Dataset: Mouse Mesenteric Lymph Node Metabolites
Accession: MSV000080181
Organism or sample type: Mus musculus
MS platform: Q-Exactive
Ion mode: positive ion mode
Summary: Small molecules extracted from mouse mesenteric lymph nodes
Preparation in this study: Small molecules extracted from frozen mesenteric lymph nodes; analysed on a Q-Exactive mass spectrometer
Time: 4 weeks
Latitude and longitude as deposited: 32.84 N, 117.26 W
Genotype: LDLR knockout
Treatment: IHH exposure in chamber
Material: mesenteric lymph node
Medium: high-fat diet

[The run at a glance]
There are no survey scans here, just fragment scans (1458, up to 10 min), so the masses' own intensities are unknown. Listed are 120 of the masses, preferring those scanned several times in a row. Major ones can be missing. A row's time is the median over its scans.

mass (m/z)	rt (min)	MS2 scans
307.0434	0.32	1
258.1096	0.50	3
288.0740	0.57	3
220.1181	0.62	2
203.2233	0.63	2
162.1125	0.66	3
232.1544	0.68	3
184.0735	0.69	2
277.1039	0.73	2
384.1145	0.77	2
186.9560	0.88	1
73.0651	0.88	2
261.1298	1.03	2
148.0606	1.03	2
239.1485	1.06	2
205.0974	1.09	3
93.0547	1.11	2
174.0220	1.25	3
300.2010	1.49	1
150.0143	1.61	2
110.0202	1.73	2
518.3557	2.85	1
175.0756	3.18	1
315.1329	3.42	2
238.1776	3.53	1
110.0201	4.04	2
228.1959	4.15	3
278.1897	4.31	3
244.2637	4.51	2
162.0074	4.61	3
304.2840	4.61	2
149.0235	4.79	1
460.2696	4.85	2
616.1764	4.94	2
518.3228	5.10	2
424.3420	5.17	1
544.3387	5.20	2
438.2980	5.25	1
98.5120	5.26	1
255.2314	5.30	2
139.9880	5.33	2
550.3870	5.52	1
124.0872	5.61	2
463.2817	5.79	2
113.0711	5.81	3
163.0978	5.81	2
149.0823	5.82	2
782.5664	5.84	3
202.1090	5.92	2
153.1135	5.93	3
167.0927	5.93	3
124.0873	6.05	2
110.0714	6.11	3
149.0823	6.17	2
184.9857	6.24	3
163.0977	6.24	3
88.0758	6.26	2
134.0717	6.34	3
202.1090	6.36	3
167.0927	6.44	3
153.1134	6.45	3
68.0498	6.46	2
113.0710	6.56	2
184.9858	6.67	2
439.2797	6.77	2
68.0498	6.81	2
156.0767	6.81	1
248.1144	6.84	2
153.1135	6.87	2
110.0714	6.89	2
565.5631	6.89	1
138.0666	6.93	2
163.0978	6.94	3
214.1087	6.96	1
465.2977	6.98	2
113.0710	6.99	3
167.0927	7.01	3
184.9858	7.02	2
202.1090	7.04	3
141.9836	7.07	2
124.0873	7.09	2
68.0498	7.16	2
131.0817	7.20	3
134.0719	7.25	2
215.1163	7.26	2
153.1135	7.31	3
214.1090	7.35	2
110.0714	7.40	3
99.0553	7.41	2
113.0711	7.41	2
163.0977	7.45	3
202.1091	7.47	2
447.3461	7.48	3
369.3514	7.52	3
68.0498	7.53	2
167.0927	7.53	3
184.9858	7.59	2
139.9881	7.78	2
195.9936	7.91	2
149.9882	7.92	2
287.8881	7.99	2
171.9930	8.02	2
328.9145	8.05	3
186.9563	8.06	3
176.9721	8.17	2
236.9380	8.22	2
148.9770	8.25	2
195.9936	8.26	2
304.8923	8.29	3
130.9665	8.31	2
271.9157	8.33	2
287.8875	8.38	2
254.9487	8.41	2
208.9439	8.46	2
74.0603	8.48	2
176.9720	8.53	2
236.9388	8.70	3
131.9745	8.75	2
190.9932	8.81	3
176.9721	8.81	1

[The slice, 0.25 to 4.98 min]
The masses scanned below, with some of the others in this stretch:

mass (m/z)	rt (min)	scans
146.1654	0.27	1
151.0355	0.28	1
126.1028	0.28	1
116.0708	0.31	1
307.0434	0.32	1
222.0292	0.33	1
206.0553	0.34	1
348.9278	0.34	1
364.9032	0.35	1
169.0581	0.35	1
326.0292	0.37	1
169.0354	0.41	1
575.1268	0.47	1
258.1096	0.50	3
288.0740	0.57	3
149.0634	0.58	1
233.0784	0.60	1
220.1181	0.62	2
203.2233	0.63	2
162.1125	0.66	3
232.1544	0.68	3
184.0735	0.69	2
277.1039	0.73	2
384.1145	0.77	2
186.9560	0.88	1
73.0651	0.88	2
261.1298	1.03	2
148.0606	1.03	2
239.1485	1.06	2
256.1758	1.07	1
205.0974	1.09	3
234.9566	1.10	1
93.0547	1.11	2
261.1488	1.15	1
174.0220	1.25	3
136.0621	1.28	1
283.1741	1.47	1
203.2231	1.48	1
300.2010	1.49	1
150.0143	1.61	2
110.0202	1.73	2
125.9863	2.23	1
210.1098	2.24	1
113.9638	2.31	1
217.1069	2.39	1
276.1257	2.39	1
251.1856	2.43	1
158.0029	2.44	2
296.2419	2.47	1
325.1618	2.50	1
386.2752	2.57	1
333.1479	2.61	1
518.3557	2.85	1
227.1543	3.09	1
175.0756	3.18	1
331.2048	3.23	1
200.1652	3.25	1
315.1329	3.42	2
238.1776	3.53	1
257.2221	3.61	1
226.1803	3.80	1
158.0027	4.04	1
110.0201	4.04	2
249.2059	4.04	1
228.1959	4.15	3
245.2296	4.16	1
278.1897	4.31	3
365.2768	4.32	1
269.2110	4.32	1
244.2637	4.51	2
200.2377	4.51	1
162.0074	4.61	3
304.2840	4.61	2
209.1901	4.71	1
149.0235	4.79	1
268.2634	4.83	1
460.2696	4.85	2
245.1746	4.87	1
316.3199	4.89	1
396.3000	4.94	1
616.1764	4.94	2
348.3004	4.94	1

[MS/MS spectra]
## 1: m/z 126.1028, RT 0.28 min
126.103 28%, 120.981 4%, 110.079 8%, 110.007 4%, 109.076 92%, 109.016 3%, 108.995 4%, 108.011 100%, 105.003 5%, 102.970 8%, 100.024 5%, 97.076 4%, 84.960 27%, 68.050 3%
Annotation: Ion formula probably C6H12N3+. Another ion of the same compound would help confirm this.

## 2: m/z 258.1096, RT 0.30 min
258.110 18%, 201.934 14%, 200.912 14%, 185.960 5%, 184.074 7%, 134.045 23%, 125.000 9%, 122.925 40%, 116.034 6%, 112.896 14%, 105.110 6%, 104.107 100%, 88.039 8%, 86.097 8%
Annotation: The ion is C8H21NO6P+.

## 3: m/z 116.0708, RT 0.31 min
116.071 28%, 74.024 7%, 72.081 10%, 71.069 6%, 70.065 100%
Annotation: Likely Proline, O=C(O)C1CCCN1 (C5H9NO2, [M+H]+). Estimated probability 0.78.
Peak formulas, by exact mass: 116.071 precursor | 74.024 C2H4NO2+ loss of C3H6 | 72.081 C4H10N+ loss of CO2 | 70.065 C4H8N+ pyrrolinium (proline/pyrrolidine immonium)
Candidates for C5H9NO2 [M+H]+, with the chance of each: Proline, O=C(O)C1CCCN1, p=78% | other, p=22%

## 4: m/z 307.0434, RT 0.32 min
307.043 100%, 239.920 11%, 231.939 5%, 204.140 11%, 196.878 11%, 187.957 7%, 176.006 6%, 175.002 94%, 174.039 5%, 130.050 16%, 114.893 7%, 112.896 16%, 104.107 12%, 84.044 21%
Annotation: Neutral losses: C5H8O4 to 175.002. Small ions: 130.050 C5H8NO3+, 104.107 C5H14NO+, 84.044 C4H6NO+.

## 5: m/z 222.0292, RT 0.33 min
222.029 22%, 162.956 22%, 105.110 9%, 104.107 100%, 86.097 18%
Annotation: Likely Phosphocholine, C[N+](C)(C)CCOP(=O)([O-])O (C5H14NO4P, [M+K]+). Estimated probability 0.80.
Peak formulas, by exact mass: 222.029 precursor | 162.956 C2H5KO4P+ loss of C3H9N | 104.107 C5H14NO+ choline | 86.097 C5H12N+
Candidates for C5H14NO4P [M+K]+, with the chance of each: Phosphocholine, C[N+](C)(C)CCOP(=O)([O-])O, p=80% | other, p=20%

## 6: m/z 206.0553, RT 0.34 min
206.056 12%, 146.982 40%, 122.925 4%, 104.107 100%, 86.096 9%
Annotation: Comes out with scan 5, and together they fit one molecule, C5H14NO4P, as [M+K]+ there and [M+Na]+ here. [M+Na]+ of C5H14NO4P; best candidate, uncertain: Phosphocholine, C[N+](C)(C)CCOP(=O)([O-])O. Estimated probability 0.60.
Peak formulas, by exact mass: 206.056 precursor | 146.982 C2H5NaO4P+ loss of C3H9N | 104.107 C5H14NO+ | 86.096 C5H12N+
Candidates for C5H14NO4P [M+Na]+, with the chance of each: Phosphocholine, C[N+](C)(C)CCOP(=O)([O-])O, p=60% | other, p=40%

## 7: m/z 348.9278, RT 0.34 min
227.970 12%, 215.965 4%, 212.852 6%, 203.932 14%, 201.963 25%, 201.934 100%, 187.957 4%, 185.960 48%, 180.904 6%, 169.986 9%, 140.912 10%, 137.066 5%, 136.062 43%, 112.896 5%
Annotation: Likely inorganic or metal-containing ion. Estimated probability 0.80.

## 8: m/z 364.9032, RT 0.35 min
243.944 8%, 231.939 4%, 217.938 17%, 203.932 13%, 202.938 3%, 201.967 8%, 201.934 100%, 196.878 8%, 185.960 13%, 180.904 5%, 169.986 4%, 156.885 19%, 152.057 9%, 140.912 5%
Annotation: Likely inorganic or metal-containing ion. Estimated probability 0.80.

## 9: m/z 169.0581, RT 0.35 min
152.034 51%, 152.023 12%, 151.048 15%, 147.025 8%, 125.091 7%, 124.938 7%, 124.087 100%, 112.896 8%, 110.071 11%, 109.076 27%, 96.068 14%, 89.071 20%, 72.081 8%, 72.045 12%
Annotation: The ion is C5H10N2NaO3+. Another ion of the same compound would help confirm this. Some main peaks are unassigned, so the spectrum may be mixed.

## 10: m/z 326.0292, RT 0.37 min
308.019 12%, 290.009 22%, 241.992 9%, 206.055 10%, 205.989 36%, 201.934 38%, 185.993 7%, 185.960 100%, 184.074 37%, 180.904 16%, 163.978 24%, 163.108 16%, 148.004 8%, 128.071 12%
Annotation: Neutral losses: H2O to 308.019, 2 H2O to 290.009, C6H10O5 to 163.978.

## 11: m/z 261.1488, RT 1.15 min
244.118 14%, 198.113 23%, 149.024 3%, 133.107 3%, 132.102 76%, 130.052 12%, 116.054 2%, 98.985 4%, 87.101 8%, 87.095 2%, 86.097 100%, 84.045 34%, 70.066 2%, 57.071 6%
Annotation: Small ions: 86.097 C5H12N+, 84.045 C4H6NO+, 57.071 C4H9+.

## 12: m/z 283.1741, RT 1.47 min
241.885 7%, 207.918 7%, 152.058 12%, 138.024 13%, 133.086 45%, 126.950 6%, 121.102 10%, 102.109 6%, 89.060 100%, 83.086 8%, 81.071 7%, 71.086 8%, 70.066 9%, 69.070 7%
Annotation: Likely Hexaethylene glycol, OCCOCCOCCOCCOCCOCCO (C12H26O7, [M+H]+). Estimated probability 0.89. Likely class: Organooxygen compounds.
Peak formulas, by exact mass: 133.086 C6H13O3+ (*CCOCCOCCO) | 121.102 C9H13+ | 89.060 C4H9O2+ (*CCOCCO) | 83.086 C6H11+ | 81.071 C6H9+ | 71.086 C5H11+ | 69.070 C5H9+
Candidates for C12H26O7 [M+H]+, with the chance of each: Hexaethylene glycol, OCCOCCOCCOCCOCCOCCO, p=89% | other, p=11%

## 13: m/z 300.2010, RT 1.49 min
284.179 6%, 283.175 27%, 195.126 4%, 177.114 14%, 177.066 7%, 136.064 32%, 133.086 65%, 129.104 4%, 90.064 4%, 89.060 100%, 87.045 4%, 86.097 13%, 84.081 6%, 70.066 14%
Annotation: Comes out with scan 12, and together they fit one molecule, C12H26O7, as [M+H]+ there and [M+NH4]+ here. Likely Hexaethylene glycol, OCCOCCOCCOCCOCCOCCO (C12H26O7, [M+NH4]+). Estimated probability 0.83.
Peak formulas, by exact mass: 283.175 C12H27O7+ loss of NH3 | 133.086 C6H13O3+ (*CCOCCOCCO) | 89.060 C4H9O2+ (*CCOCCO)
Candidates for C12H26O7 [M+NH4]+, with the chance of each: Hexaethylene glycol, OCCOCCOCCOCCOCCOCCO, p=83% | other, p=17%

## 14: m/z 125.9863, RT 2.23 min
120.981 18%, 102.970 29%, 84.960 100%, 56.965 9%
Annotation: Likely calcium adduct ion: CaC3H4NO2+. Estimated probability 0.65.

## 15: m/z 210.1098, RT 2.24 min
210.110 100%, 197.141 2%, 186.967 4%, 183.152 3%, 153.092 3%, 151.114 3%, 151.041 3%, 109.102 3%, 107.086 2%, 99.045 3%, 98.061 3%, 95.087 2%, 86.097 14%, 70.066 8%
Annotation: Ion formula probably C9H17NNaO3+. Estimated probability 0.62.
Peak formulas, by exact mass: 210.110 precursor | 109.102 C8H13+ | 107.086 C8H11+ | 99.045 C5H7O2+ | 98.061 C5H8NO+ | 95.087 C7H11+ | 86.097 C5H12N+ | 70.066 C4H8N+

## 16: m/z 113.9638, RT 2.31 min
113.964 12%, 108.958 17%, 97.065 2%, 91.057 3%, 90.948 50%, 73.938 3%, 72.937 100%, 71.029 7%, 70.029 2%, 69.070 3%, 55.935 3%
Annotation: Likely iron adduct ion: FeC2H4NO+. Estimated probability 0.97.

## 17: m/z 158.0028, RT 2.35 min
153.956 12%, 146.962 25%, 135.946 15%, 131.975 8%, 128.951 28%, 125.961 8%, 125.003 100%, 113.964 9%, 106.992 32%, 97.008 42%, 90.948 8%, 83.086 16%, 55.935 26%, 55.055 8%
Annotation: Not annotated.

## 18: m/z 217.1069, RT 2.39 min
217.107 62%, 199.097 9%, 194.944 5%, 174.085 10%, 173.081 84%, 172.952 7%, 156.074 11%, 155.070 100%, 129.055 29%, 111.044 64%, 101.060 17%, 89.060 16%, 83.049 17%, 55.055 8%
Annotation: [M+H]+ of C10H16O5; best candidate, uncertain: Lactone G (AA-DEG), O=C1CCCCC(=O)OCCOCCO1. Estimated probability 0.63.
Peak formulas, by exact mass: 217.107 precursor | 199.097 C10H15O4+ loss of H2O | 173.081 C8H13O4+ loss of C2H4O | 155.070 C8H11O3+ loss of C2H6O2 | 129.055 C6H9O3+ loss of C4H8O2 | 111.044 C6H7O2+ | 101.060 C5H9O2+ | 89.060 C4H9O2+ | 83.049 C5H7O+ | 55.055 C4H7+
Candidates for C10H16O5 [M+H]+, with the chance of each: Lactone G (AA-DEG), O=C1CCCCC(=O)OCCOCCO1, p=63% | other, p=37%

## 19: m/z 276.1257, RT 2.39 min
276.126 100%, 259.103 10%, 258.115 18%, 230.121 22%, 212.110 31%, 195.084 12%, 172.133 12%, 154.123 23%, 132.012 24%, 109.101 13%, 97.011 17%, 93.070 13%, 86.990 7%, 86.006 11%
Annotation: [M+H]+ of C12H21NO4S; best candidate, uncertain: 2-(7-carboxyheptyl)-1,3-thiazolidine-4-carboxylic acid, O=C(O)CCCCCCCC1NC(C(=O)O)CS1. Estimated probability 0.68. Likely class: Carboxylic acids and derivatives.
Peak formulas, by exact mass: 276.126 precursor | 258.115 C12H20NO3S+ loss of H2O | 230.121 C11H20NO2S+ loss of CH2O2 | 212.110 C11H18NOS+ loss of CH2O2 + H2O | 195.084 C11H15OS+ | 172.133 C9H18NO2+ | 154.123 C9H16NO+ | 132.012 C4H6NO2S+ | 109.101 C8H13+ | 97.011 C5H5S+ | 93.070 C7H9+ | 86.990 C3H3OS+ | 86.006 C3H4NS+
Candidates for C12H21NO4S [M+H]+, with the chance of each: 2-(7-carboxyheptyl)-1,3-thiazolidine-4-carboxylic acid, O=C(O)CCCCCCCC1NC(C(=O)O)CS1, p=68% | other, p=32%

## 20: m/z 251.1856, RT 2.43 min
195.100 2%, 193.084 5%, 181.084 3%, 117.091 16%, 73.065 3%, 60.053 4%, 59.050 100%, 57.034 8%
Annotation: [M+H]+ of C12H26O5; best candidate, uncertain: Tetrapropylene glycol, CC(O)COC(C)COC(C)COC(C)CO. Estimated probability 0.52.
Peak formulas, by exact mass: 117.091 C6H13O2+ | 59.050 C3H7O+ | 57.034 C3H5O+
Candidates for C12H26O5 [M+H]+, with the chance of each: Tetrapropylene glycol, CC(O)COC(C)COC(C)COC(C)CO, p=52% | CC(O)COCC(C)OC(C)COCC(C)O, p=7% | 1-[2-[2-(2-hydroxypropoxy)propoxy]propoxy]propan-2-ol, CC(O)COCC(C)OCC(C)OCC(C)O, p=6% | 3-[3-[3-(3-hydroxypropoxy)propoxy]propoxy]propan-1-ol, OCCCOCCCOCCCOCCCO, p=4% | other, p=31%

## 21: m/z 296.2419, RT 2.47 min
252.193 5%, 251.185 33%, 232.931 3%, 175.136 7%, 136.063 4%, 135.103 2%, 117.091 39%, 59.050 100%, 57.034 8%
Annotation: Likely formula C14H30O5 ([M+NH4]+, ion C14H34NO5+). Estimated probability 0.70.
Peak formulas, by exact mass: 251.185 C12H27O5+ loss of C2H7N | 117.091 C6H13O2+ | 59.050 C3H7O+ | 57.034 C3H5O+
Candidates for C14H30O5 [M+NH4]+, with the chance of each: CCOCC(C)OCC(C)OCC(C)OCC(C)O, p=27% | 2-[2-[2-(2-ethoxypropoxy)propoxy]propoxy]propan-1-ol, CCOC(C)COC(C)COC(C)COC(C)CO, p=8% | CCOCCCOCCCOCCCOCCCO (in silico), p=3% | other, p=62%

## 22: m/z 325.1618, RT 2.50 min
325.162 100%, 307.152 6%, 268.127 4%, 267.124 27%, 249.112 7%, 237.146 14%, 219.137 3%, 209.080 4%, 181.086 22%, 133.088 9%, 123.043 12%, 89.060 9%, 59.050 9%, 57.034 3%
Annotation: Ion formula probably C15H26NaO6+. The call may need more than this one scan. Estimated probability 0.68.
Peak formulas, by exact mass: 325.162 precursor | 307.152 C15H24NaO5+ loss of H2O | 237.146 C12H22NaO3+ loss of C3H4O3 | 219.137 C14H19O2+ | 181.086 C10H13O3+ | 123.043 C7H7O2+ | 89.060 C4H9O2+ | 59.050 C3H7O+ | 57.034 C3H5O+

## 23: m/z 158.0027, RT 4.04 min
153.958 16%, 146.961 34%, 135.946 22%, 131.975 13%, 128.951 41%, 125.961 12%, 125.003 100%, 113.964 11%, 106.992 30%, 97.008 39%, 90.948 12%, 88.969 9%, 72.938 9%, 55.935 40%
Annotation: No confident match or formula.

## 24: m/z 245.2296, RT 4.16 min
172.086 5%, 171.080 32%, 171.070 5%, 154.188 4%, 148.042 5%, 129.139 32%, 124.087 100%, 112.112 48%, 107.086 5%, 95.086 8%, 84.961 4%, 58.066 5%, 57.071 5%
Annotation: Unknown.

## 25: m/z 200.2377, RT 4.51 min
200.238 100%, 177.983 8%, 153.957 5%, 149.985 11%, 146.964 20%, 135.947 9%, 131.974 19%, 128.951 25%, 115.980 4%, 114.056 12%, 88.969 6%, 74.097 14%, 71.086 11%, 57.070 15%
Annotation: Ion formula probably C13H30N+.

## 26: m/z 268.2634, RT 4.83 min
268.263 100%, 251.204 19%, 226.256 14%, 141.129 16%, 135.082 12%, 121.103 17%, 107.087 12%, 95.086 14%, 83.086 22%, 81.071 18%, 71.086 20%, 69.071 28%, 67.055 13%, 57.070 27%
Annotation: The ion is C17H34NO+. Estimated probability 0.99.
Peak formulas, by exact mass: 268.263 precursor | 107.087 C8H11+ | 95.086 C7H11+ | 83.086 C6H11+ | 81.071 C6H9+ | 71.086 C5H11+ | 69.071 C5H9+ | 67.055 C5H7+ | 57.070 C4H9+

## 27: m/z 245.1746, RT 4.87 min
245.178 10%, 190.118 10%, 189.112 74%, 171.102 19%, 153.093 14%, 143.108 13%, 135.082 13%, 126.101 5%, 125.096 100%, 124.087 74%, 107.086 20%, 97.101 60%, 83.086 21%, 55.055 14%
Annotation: Likely formula C13H24O4 ([M+H]+, ion C13H25O4+). Estimated probability 0.97.
Peak formulas, by exact mass: 189.112 C9H17O4+ loss of C4H8 | 171.102 C9H15O3+ loss of C4H10O | 125.096 C8H13O+ | 107.086 C8H11+ | 97.101 C7H13+ | 83.086 C6H11+ | 55.055 C4H7+
Candidates for C13H24O4 [M+H]+, with the chance of each: 9-butoxy-9-oxononanoic acid, CCCCOC(=O)CCCCCCCC(=O)O (in silico), p=16% | other, p=84%

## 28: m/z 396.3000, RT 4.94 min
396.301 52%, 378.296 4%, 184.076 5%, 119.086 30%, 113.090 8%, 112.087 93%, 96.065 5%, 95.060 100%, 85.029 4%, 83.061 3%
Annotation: The ion is C25H38N3O+. Estimated probability 1.00. Likely class: Fatty Acyls.
Peak formulas, by exact mass: 396.301 precursor | 184.076 C12H10NO+ | 119.086 C9H11+ | 112.087 C5H10N3+ | 95.060 C5H7N2+

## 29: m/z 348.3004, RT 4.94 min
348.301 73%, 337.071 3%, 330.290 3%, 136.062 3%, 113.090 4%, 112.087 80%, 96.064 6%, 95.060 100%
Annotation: Likely formula C21H37N3O ([M+H]+, ion C21H38N3O+). Estimated probability 0.98.
Peak formulas, by exact mass: 348.301 precursor | 112.087 C5H10N3+ | 95.060 C5H7N2+

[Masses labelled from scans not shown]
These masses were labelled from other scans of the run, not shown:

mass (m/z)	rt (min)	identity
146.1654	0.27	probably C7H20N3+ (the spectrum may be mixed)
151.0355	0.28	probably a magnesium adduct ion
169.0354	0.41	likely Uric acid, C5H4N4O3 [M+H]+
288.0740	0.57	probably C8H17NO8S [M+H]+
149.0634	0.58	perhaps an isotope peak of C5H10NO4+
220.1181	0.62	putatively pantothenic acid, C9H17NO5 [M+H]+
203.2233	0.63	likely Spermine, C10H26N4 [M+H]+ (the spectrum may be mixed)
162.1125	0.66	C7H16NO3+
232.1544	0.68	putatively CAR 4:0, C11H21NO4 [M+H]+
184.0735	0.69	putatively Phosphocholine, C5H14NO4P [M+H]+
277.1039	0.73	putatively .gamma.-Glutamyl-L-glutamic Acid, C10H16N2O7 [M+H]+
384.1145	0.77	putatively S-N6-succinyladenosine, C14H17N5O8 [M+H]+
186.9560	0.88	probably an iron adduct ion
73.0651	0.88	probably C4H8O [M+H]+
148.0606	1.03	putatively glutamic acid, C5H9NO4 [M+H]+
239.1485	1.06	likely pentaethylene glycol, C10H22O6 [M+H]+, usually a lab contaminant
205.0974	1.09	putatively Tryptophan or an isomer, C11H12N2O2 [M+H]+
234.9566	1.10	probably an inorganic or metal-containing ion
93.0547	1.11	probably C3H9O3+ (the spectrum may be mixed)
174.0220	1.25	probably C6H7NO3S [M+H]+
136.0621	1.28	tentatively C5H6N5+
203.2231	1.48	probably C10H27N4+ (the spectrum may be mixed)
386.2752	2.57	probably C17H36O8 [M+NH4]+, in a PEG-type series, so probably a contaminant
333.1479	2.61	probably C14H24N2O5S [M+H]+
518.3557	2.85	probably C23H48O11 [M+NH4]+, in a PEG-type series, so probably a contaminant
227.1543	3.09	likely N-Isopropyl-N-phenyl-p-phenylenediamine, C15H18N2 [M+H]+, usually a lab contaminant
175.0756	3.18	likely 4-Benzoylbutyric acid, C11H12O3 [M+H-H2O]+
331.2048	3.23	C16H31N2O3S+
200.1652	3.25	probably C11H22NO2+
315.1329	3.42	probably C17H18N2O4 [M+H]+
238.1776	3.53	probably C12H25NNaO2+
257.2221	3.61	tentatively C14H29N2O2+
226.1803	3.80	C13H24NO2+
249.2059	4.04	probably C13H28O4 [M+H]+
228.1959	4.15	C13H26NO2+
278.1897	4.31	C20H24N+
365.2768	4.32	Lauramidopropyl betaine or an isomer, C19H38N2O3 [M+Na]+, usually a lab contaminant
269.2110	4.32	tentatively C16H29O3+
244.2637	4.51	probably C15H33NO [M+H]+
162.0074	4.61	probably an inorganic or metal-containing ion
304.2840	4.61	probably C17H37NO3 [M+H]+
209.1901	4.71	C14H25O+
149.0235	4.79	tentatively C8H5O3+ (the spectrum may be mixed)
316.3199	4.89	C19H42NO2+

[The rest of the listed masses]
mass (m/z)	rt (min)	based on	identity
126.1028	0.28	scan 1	tentatively C6H12N3+
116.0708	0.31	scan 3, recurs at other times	likely Proline, C5H9NO2 [M+H]+ (perhaps background, or a peak's tail)
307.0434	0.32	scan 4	not assigned
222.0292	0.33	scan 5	likely Phosphocholine, C5H14NO4P [M+K]+
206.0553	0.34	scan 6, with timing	probably [M+Na]+ of the molecule that gives 222.0292 (likely Phosphocholine)
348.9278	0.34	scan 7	probably an inorganic or metal-containing ion
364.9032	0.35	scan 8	probably an inorganic or metal-containing ion
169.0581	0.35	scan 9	probably C5H10N2NaO3+ (the spectrum may be mixed)
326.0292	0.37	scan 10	not assigned
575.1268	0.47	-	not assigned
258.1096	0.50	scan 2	probably C8H21NO6P+
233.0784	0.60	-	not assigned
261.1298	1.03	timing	probably [M+Na]+ of the molecule that gives 239.1485 (likely pentaethylene glycol), usually a lab contaminant
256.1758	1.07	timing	probably [M+NH4]+ of the molecule that gives 239.1485 (likely pentaethylene glycol), usually a lab contaminant
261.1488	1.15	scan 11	not assigned
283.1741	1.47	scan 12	likely Hexaethylene glycol, C12H26O7 [M+H]+, usually a lab contaminant
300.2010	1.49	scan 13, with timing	probably [M+NH4]+ of the molecule that gives 283.1741 (likely Hexaethylene glycol), usually a lab contaminant
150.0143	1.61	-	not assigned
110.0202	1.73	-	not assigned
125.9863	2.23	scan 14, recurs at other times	probably a calcium adduct ion (perhaps background, or a peak's tail)
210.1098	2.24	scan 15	tentatively C9H17NNaO3+
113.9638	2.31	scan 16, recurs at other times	probably an iron adduct ion (perhaps background, or a peak's tail)
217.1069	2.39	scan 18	tentatively Lactone G (AA-DEG), C10H16O5 [M+H]+, usually a lab contaminant
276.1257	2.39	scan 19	tentatively 2-(7-carboxyheptyl)-1,3-thiazolidine-4-carboxylic acid, C12H21NO4S [M+H]+
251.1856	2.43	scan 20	tentatively Tetrapropylene glycol, C12H26O5 [M+H]+, usually a lab contaminant
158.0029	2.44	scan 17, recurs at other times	not assigned (perhaps background, or a peak's tail)
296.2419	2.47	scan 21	probably C14H30O5 [M+NH4]+
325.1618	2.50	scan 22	tentatively C15H26NaO6+
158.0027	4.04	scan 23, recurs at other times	not assigned (perhaps background, or a peak's tail)
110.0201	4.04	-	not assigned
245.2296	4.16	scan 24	not assigned
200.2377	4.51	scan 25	tentatively C13H30N+
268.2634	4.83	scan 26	C17H34NO+
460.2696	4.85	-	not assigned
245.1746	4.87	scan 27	probably C13H24O4 [M+H]+
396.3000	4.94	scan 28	C25H38N3O+
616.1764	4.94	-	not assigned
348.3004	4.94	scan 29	probably C21H37N3O [M+H]+

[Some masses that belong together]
- At 0.33 min, 2 masses probably come from one molecule, likely Phosphocholine (C5H14NO4P): 222.0292 [M+K]+ and 206.0553 [M+Na]+.
- At 1.06 min, 3 masses probably come from one molecule, likely pentaethylene glycol (C10H22O6), usually a lab contaminant: 239.1485 [M+H]+, 261.1298 [M+Na]+ and 256.1758 [M+NH4]+.
- At 1.47 min, 2 masses probably come from one molecule, likely Hexaethylene glycol (C12H26O7), usually a lab contaminant: 283.1741 [M+H]+ and 300.2010 [M+NH4]+.